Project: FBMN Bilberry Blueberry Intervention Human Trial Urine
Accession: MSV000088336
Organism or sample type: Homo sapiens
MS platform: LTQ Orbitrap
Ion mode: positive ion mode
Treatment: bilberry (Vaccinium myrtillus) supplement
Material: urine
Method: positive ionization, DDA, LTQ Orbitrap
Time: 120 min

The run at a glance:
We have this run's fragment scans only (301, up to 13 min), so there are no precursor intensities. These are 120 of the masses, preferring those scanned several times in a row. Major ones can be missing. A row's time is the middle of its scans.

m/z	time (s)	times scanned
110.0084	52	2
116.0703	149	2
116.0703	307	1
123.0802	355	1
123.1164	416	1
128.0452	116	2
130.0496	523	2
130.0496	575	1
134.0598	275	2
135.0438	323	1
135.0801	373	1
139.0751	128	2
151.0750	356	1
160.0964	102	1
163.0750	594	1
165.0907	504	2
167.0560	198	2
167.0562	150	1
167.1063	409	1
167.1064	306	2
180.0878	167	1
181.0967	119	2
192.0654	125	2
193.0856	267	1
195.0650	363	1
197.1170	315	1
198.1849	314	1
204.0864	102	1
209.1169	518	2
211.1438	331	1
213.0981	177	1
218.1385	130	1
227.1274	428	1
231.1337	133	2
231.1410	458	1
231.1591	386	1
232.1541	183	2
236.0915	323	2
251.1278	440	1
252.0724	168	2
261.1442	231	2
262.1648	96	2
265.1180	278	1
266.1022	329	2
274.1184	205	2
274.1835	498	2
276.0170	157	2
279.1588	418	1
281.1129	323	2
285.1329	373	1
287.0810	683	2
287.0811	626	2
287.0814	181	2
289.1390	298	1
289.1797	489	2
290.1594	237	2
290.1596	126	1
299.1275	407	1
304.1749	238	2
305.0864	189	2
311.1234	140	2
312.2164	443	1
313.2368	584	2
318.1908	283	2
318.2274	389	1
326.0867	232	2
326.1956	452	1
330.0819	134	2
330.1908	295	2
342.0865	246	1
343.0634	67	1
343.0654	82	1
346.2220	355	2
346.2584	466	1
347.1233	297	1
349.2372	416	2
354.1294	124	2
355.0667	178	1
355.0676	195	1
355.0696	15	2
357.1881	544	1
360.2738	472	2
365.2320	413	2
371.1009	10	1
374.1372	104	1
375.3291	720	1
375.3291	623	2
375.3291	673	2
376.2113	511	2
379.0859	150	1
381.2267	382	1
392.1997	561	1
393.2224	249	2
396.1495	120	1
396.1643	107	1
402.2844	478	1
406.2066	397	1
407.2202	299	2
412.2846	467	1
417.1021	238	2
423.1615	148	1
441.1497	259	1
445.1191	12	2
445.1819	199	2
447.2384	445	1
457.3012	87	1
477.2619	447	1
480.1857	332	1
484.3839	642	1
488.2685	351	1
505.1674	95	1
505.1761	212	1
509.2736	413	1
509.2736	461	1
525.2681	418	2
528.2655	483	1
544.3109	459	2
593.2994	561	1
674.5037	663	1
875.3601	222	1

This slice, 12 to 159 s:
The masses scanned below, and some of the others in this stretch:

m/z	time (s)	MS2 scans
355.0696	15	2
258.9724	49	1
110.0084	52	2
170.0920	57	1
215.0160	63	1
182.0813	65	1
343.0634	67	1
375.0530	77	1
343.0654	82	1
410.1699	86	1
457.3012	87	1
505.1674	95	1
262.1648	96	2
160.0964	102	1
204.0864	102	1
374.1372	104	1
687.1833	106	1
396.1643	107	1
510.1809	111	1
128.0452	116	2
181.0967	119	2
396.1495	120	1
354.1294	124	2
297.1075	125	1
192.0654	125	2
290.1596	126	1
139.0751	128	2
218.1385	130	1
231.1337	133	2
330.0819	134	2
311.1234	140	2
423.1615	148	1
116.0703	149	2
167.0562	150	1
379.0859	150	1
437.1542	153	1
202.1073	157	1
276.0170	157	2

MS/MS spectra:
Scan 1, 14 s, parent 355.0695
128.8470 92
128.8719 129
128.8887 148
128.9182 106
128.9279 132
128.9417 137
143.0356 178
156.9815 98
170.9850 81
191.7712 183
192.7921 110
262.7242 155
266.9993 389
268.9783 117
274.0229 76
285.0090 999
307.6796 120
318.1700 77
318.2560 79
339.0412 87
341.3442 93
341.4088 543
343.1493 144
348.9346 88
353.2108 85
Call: Likely siloxane background ion. A better scan would help confirm this.

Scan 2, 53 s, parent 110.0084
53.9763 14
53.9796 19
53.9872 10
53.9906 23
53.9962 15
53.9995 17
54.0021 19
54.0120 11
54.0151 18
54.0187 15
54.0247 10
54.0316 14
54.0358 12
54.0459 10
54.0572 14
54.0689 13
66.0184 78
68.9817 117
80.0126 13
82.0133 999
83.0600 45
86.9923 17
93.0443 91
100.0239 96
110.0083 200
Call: Reads as magnesium adduct ion (MgC3H4NO2+).

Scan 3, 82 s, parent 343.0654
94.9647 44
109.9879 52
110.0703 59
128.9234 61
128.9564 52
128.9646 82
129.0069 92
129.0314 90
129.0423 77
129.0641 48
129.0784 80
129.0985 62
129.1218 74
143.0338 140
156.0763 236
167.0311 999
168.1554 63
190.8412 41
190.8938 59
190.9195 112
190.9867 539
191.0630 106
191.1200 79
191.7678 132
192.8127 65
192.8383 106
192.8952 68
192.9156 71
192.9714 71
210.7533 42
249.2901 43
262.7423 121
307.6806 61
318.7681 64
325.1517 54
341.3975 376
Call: Not annotated.

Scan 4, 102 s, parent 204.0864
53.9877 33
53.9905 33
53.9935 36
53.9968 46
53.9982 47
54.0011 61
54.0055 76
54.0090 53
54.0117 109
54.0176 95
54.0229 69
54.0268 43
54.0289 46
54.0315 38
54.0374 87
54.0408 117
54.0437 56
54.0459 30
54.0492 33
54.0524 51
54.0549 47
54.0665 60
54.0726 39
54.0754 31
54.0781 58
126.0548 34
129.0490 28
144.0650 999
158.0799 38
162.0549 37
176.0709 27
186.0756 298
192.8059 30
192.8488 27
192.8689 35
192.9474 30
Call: Likely formula C8H13NO5 ([M+H]+, ion C8H14NO5+).
Annotated peaks: 53.9968 C2NO+; 53.9982 C2NO+; 144.0650 C6H10NO3+ (C2H4O2 lost); 186.0756 C8H12NO4+ (H2O lost)

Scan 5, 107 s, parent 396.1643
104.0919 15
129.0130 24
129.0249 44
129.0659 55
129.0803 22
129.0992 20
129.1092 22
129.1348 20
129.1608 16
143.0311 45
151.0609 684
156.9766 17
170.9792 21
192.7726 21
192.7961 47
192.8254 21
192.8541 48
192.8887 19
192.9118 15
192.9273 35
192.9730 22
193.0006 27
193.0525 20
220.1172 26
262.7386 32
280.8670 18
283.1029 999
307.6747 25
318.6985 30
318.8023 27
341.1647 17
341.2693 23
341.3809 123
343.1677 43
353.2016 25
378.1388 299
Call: Not annotated.

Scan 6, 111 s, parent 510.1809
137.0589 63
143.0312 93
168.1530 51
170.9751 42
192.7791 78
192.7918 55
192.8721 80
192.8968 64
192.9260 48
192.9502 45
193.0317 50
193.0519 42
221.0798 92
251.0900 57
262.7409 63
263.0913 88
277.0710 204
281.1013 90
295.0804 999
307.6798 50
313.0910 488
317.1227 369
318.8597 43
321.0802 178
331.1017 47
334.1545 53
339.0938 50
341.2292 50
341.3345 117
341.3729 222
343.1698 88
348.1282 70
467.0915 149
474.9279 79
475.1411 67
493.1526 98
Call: Likely formula C20H28O14 ([M+NH4]+, ion C20H32NO14+). Some main peaks are unassigned, so the spectrum may be mixed.

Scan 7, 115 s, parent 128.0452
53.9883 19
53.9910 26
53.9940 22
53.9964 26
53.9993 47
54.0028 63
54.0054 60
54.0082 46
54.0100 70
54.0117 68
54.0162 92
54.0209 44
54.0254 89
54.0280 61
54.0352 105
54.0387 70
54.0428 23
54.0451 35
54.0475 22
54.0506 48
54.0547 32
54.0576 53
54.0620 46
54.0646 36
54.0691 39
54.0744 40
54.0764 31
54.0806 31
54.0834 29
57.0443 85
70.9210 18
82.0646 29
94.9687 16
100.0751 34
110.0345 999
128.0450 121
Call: Likely formula C4H5N3O2 ([M+H]+, ion C4H6N3O2+).
Annotated peaks: 57.0443 C2H5N2+ (C2HNO2 lost); 110.0345 C4H4N3O+ (H2O lost); 128.0450 C4H6N3O2+ (precursor)

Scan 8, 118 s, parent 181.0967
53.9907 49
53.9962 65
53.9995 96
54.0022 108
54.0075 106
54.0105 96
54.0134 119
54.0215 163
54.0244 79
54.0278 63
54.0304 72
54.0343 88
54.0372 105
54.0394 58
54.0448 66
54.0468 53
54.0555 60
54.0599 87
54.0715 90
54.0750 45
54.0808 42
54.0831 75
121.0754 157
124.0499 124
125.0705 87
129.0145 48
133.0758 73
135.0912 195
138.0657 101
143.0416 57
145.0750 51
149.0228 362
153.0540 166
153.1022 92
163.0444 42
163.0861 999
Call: Composition C9H13N2O2+; not identified further.
Annotated peaks: 54.0343 C3H4N+; 121.0754 C7H9N2+ (C2H4O2 lost); 125.0705 C6H9N2O+ (C3H4O lost); 133.0758 C8H9N2+ (CH4O2 lost); 135.0912 C8H11N2+ (CH2O2 lost); 145.0750 C9H9N2+ (2 H2O lost); 153.1022 C8H13N2O+ (CO lost); 163.0861 C9H11N2O+ (H2O lost)

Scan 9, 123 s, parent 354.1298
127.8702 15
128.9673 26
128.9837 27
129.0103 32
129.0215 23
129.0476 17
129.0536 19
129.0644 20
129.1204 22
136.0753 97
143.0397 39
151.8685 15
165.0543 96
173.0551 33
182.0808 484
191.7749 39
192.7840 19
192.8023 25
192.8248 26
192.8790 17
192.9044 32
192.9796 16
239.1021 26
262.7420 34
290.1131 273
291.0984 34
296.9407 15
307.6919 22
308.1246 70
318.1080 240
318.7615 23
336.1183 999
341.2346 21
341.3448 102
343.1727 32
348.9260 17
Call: [M+H]+ of C15H19N3O7; a weak lead is Asp-Gly-Tyr, NC(CC(=O)O)C(=O)NCC(=O)NC(Cc1ccc(O)cc1)C(=O)O or something close to it.
Annotated peaks: 136.0753 C8H10NO+; 165.0543 C9H9O3+; 182.0808 C9H12NO3+; 290.1131 C14H16N3O4+ (CH2O2 + H2O lost); 318.1080 C15H16N3O5+ (2 H2O lost); 336.1183 C15H18N3O6+ (H2O lost)

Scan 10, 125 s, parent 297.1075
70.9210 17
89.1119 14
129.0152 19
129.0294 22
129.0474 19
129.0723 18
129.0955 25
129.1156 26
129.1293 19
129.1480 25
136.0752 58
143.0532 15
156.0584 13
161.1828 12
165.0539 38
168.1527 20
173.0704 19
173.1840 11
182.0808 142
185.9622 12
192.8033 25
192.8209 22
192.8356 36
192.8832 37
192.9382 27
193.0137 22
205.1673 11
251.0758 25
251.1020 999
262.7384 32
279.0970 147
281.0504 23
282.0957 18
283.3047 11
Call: Likely formula C13H16N2O6 ([M+H]+, ion C13H17N2O6+).
Annotated peaks: 136.0752 C8H10NO+; 182.0808 C9H12NO3+; 251.1020 C12H15N2O4+ (CH2O2 lost); 279.0970 C13H15N2O5+ (H2O lost)

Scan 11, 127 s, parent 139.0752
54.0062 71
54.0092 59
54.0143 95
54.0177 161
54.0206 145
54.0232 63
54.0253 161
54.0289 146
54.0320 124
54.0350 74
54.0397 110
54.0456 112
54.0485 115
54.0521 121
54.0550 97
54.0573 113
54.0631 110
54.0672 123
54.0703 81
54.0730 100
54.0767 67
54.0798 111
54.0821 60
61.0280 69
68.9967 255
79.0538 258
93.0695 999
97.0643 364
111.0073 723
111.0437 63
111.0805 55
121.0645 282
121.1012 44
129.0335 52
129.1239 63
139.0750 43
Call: Likely formula C8H10O2 ([M+H]+, ion C8H11O2+).
Annotated peaks: 61.0280 C2H5O2+ (C6H6 lost); 68.9967 C3HO2+ (C5H10 lost); 79.0538 C6H7+ (C2H4O2 lost); 93.0695 C7H9+ (CH2O2 lost); 97.0643 C6H9O+ (C2H2O lost); 111.0437 C6H7O2+ (C2H4 lost); 111.0805 C7H11O+ (CO lost); 121.0645 C8H9O+ (H2O lost); 139.0750 C8H11O2+ (precursor)

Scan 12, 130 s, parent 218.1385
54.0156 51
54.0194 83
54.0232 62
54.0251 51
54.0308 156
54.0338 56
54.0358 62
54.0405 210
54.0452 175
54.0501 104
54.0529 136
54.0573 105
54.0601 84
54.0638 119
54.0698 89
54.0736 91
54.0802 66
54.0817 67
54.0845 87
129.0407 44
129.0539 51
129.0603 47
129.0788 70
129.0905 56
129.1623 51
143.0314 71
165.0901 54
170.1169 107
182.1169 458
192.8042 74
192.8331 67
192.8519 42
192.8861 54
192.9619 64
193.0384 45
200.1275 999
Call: Composition C10H20NO4+; not identified further.
Annotated peaks: 54.0338 C3H4N+; 129.0539 C6H9O3+ (C4H11NO lost); 129.0905 C7H13O2+ (C3H7NO2 lost); 165.0901 C10H13O2+ (2 H2O + NH3 lost); 170.1169 C9H16NO2+ (CH4O2 lost); 182.1169 C10H16NO2+ (2 H2O lost); 200.1275 C10H18NO3+ (H2O lost)

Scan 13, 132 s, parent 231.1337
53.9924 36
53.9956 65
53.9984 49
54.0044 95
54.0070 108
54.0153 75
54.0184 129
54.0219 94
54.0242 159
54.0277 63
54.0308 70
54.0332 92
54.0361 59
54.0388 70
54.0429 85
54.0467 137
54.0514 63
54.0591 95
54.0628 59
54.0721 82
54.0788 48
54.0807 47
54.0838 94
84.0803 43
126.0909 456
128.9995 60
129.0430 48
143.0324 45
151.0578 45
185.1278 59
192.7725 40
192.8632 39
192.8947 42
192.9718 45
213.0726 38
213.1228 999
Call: Likely formula C10H18N2O4 ([M+H]+, ion C10H19N2O4+). Class: Carboxylic acids and derivatives.
Annotated peaks: 54.0332 C3H4N+; 84.0803 C5H10N+; 126.0909 C7H12NO+; 185.1278 C9H17N2O2+ (CH2O2 lost); 213.1228 C10H17N2O3+ (H2O lost)
Chance of each structure for C10H18N2O4 [M+H]+: N,N'-Diacetyl-lysine, CC(=O)NCCCCC(NC(C)=O)C(=O)O (0.46); none of these (0.54)

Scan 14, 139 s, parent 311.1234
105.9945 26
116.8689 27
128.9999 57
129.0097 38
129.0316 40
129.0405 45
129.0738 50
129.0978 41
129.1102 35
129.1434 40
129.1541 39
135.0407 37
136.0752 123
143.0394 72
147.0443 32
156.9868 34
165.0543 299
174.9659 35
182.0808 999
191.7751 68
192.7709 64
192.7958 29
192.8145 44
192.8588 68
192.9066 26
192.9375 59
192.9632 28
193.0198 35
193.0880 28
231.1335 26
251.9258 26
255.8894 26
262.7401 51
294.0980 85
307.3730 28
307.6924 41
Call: [M+H]+ of C14H18N2O6; a weak lead is Glutamyltyrosine, NC(CCC(=O)NC(Cc1ccc(O)cc1)C(=O)O)C(=O)O or something close to it. Class: Carboxylic acids and derivatives.
Annotated peaks: 136.0752 C8H10NO+; 165.0543 C9H9O3+; 182.0808 C9H12NO3+
Chance of each structure for C14H18N2O6 [M+H]+: Glutamyltyrosine, NC(CCC(=O)NC(Cc1ccc(O)cc1)C(=O)O)C(=O)O (0.43); alpha-Glutamyl-Tyrosine, NC(CCC(=O)O)C(=O)NC(Cc1ccc(O)cc1)C(=O)O (0.11); none of these (0.46)

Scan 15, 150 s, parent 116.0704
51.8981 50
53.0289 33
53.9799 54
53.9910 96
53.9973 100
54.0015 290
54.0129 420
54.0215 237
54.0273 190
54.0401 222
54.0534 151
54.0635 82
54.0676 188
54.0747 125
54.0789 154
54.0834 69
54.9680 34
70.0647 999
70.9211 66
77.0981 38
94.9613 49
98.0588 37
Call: [M+H]+ of C5H9NO2; a weak lead is Proline, O=C(O)C1CCCN1 or something close to it. Some main peaks are unassigned, so the spectrum may be mixed.

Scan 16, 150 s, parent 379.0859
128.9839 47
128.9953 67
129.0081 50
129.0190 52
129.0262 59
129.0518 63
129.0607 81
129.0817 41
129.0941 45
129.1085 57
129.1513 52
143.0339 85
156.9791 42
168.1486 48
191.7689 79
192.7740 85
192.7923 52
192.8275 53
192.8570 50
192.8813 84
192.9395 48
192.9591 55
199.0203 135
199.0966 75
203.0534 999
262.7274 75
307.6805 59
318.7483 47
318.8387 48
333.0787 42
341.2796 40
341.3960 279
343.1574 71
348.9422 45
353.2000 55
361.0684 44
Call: Neutral losses: C6H8O6 to 203.0534.

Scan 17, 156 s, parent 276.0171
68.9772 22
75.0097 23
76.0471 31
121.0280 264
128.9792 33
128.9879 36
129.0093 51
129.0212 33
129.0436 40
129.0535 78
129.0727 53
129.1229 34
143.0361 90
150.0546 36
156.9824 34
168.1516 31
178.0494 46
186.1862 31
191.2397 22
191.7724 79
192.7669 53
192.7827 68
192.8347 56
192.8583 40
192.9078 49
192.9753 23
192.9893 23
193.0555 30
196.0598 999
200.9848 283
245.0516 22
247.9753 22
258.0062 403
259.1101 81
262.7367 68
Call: Likely 4-Hydroxyhippuric acid sulfate, O=C(O)CNC(=O)c1cccc(OS(=O)(=O)O)c1 or a close isomer (C9H9NO7S, [M+H]+). Class: Carboxylic acids and derivatives.
Annotated peaks: 121.0280 C7H5O2+; 129.0535 C6H9O3+; 178.0494 C9H8NO3+ (H2O4S lost); 196.0598 C9H10NO4+ (SO3 lost); 200.9848 C7H5O5S+ (C2H5NO2 lost); 258.0062 C9H8NO6S+ (H2O lost)
Chance of each structure for C9H9NO7S [M+H]+: 4-Hydroxyhippuric acid sulfate, O=C(O)CNC(=O)c1cccc(OS(=O)(=O)O)c1 (0.46); none of these (0.54)

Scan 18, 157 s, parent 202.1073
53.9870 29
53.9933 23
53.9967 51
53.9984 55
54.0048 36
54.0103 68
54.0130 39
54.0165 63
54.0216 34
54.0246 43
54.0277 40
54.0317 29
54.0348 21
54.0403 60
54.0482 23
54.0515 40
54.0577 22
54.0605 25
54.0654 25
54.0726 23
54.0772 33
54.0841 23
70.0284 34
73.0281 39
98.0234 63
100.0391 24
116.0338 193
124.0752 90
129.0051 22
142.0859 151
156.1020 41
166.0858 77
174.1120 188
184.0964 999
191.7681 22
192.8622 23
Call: Composition C9H16NO4+; not identified further.
Annotated peaks: 53.9967 C2NO+; 98.0234 C4H4NO2+; 116.0338 C4H6NO3+ (C5H10O lost); 124.0752 C7H10NO+ (C2H6O3 lost); 142.0859 C7H12NO2+ (C2H4O2 lost); 156.1020 C8H14NO2+ (CH2O2 lost); 166.0858 C9H12NO2+ (2 H2O lost); 174.1120 C8H16NO3+ (CO lost); 184.0964 C9H14NO3+ (H2O lost)

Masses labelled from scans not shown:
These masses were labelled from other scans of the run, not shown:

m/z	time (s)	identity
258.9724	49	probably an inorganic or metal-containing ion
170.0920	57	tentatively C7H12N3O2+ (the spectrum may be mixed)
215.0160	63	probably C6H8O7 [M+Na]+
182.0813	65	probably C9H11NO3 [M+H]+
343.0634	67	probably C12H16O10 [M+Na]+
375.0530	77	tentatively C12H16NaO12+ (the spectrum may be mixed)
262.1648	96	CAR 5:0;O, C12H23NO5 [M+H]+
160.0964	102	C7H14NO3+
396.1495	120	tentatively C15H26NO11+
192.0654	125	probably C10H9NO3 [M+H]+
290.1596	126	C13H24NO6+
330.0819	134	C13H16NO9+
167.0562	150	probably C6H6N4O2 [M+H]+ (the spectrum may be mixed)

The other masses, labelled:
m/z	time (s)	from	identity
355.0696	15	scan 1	probably a siloxane background ion
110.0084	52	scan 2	probably a magnesium adduct ion
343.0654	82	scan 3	no label
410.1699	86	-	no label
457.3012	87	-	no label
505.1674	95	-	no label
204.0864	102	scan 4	probably C8H13NO5 [M+H]+
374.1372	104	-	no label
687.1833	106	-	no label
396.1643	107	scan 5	no label
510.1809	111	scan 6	probably C20H28O14 [M+NH4]+ (the spectrum may be mixed)
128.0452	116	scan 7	probably C4H5N3O2 [M+H]+
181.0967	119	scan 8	C9H13N2O2+
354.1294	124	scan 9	tentatively Asp-Gly-Tyr or an isomer, C15H19N3O7 [M+H]+
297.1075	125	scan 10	probably C13H16N2O6 [M+H]+
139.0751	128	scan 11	probably C8H10O2 [M+H]+
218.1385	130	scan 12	C10H20NO4+
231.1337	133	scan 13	probably C10H18N2O4 [M+H]+
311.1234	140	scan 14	tentatively Glutamyltyrosine or an isomer, C14H18N2O6 [M+H]+
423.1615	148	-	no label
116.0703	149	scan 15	tentatively Proline or an isomer, C5H9NO2 [M+H]+ (the spectrum may be mixed)
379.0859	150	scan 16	no label
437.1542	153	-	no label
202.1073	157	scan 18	C9H16NO4+
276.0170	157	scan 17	likely 4-Hydroxyhippuric acid sulfate or an isomer, C9H9NO7S [M+H]+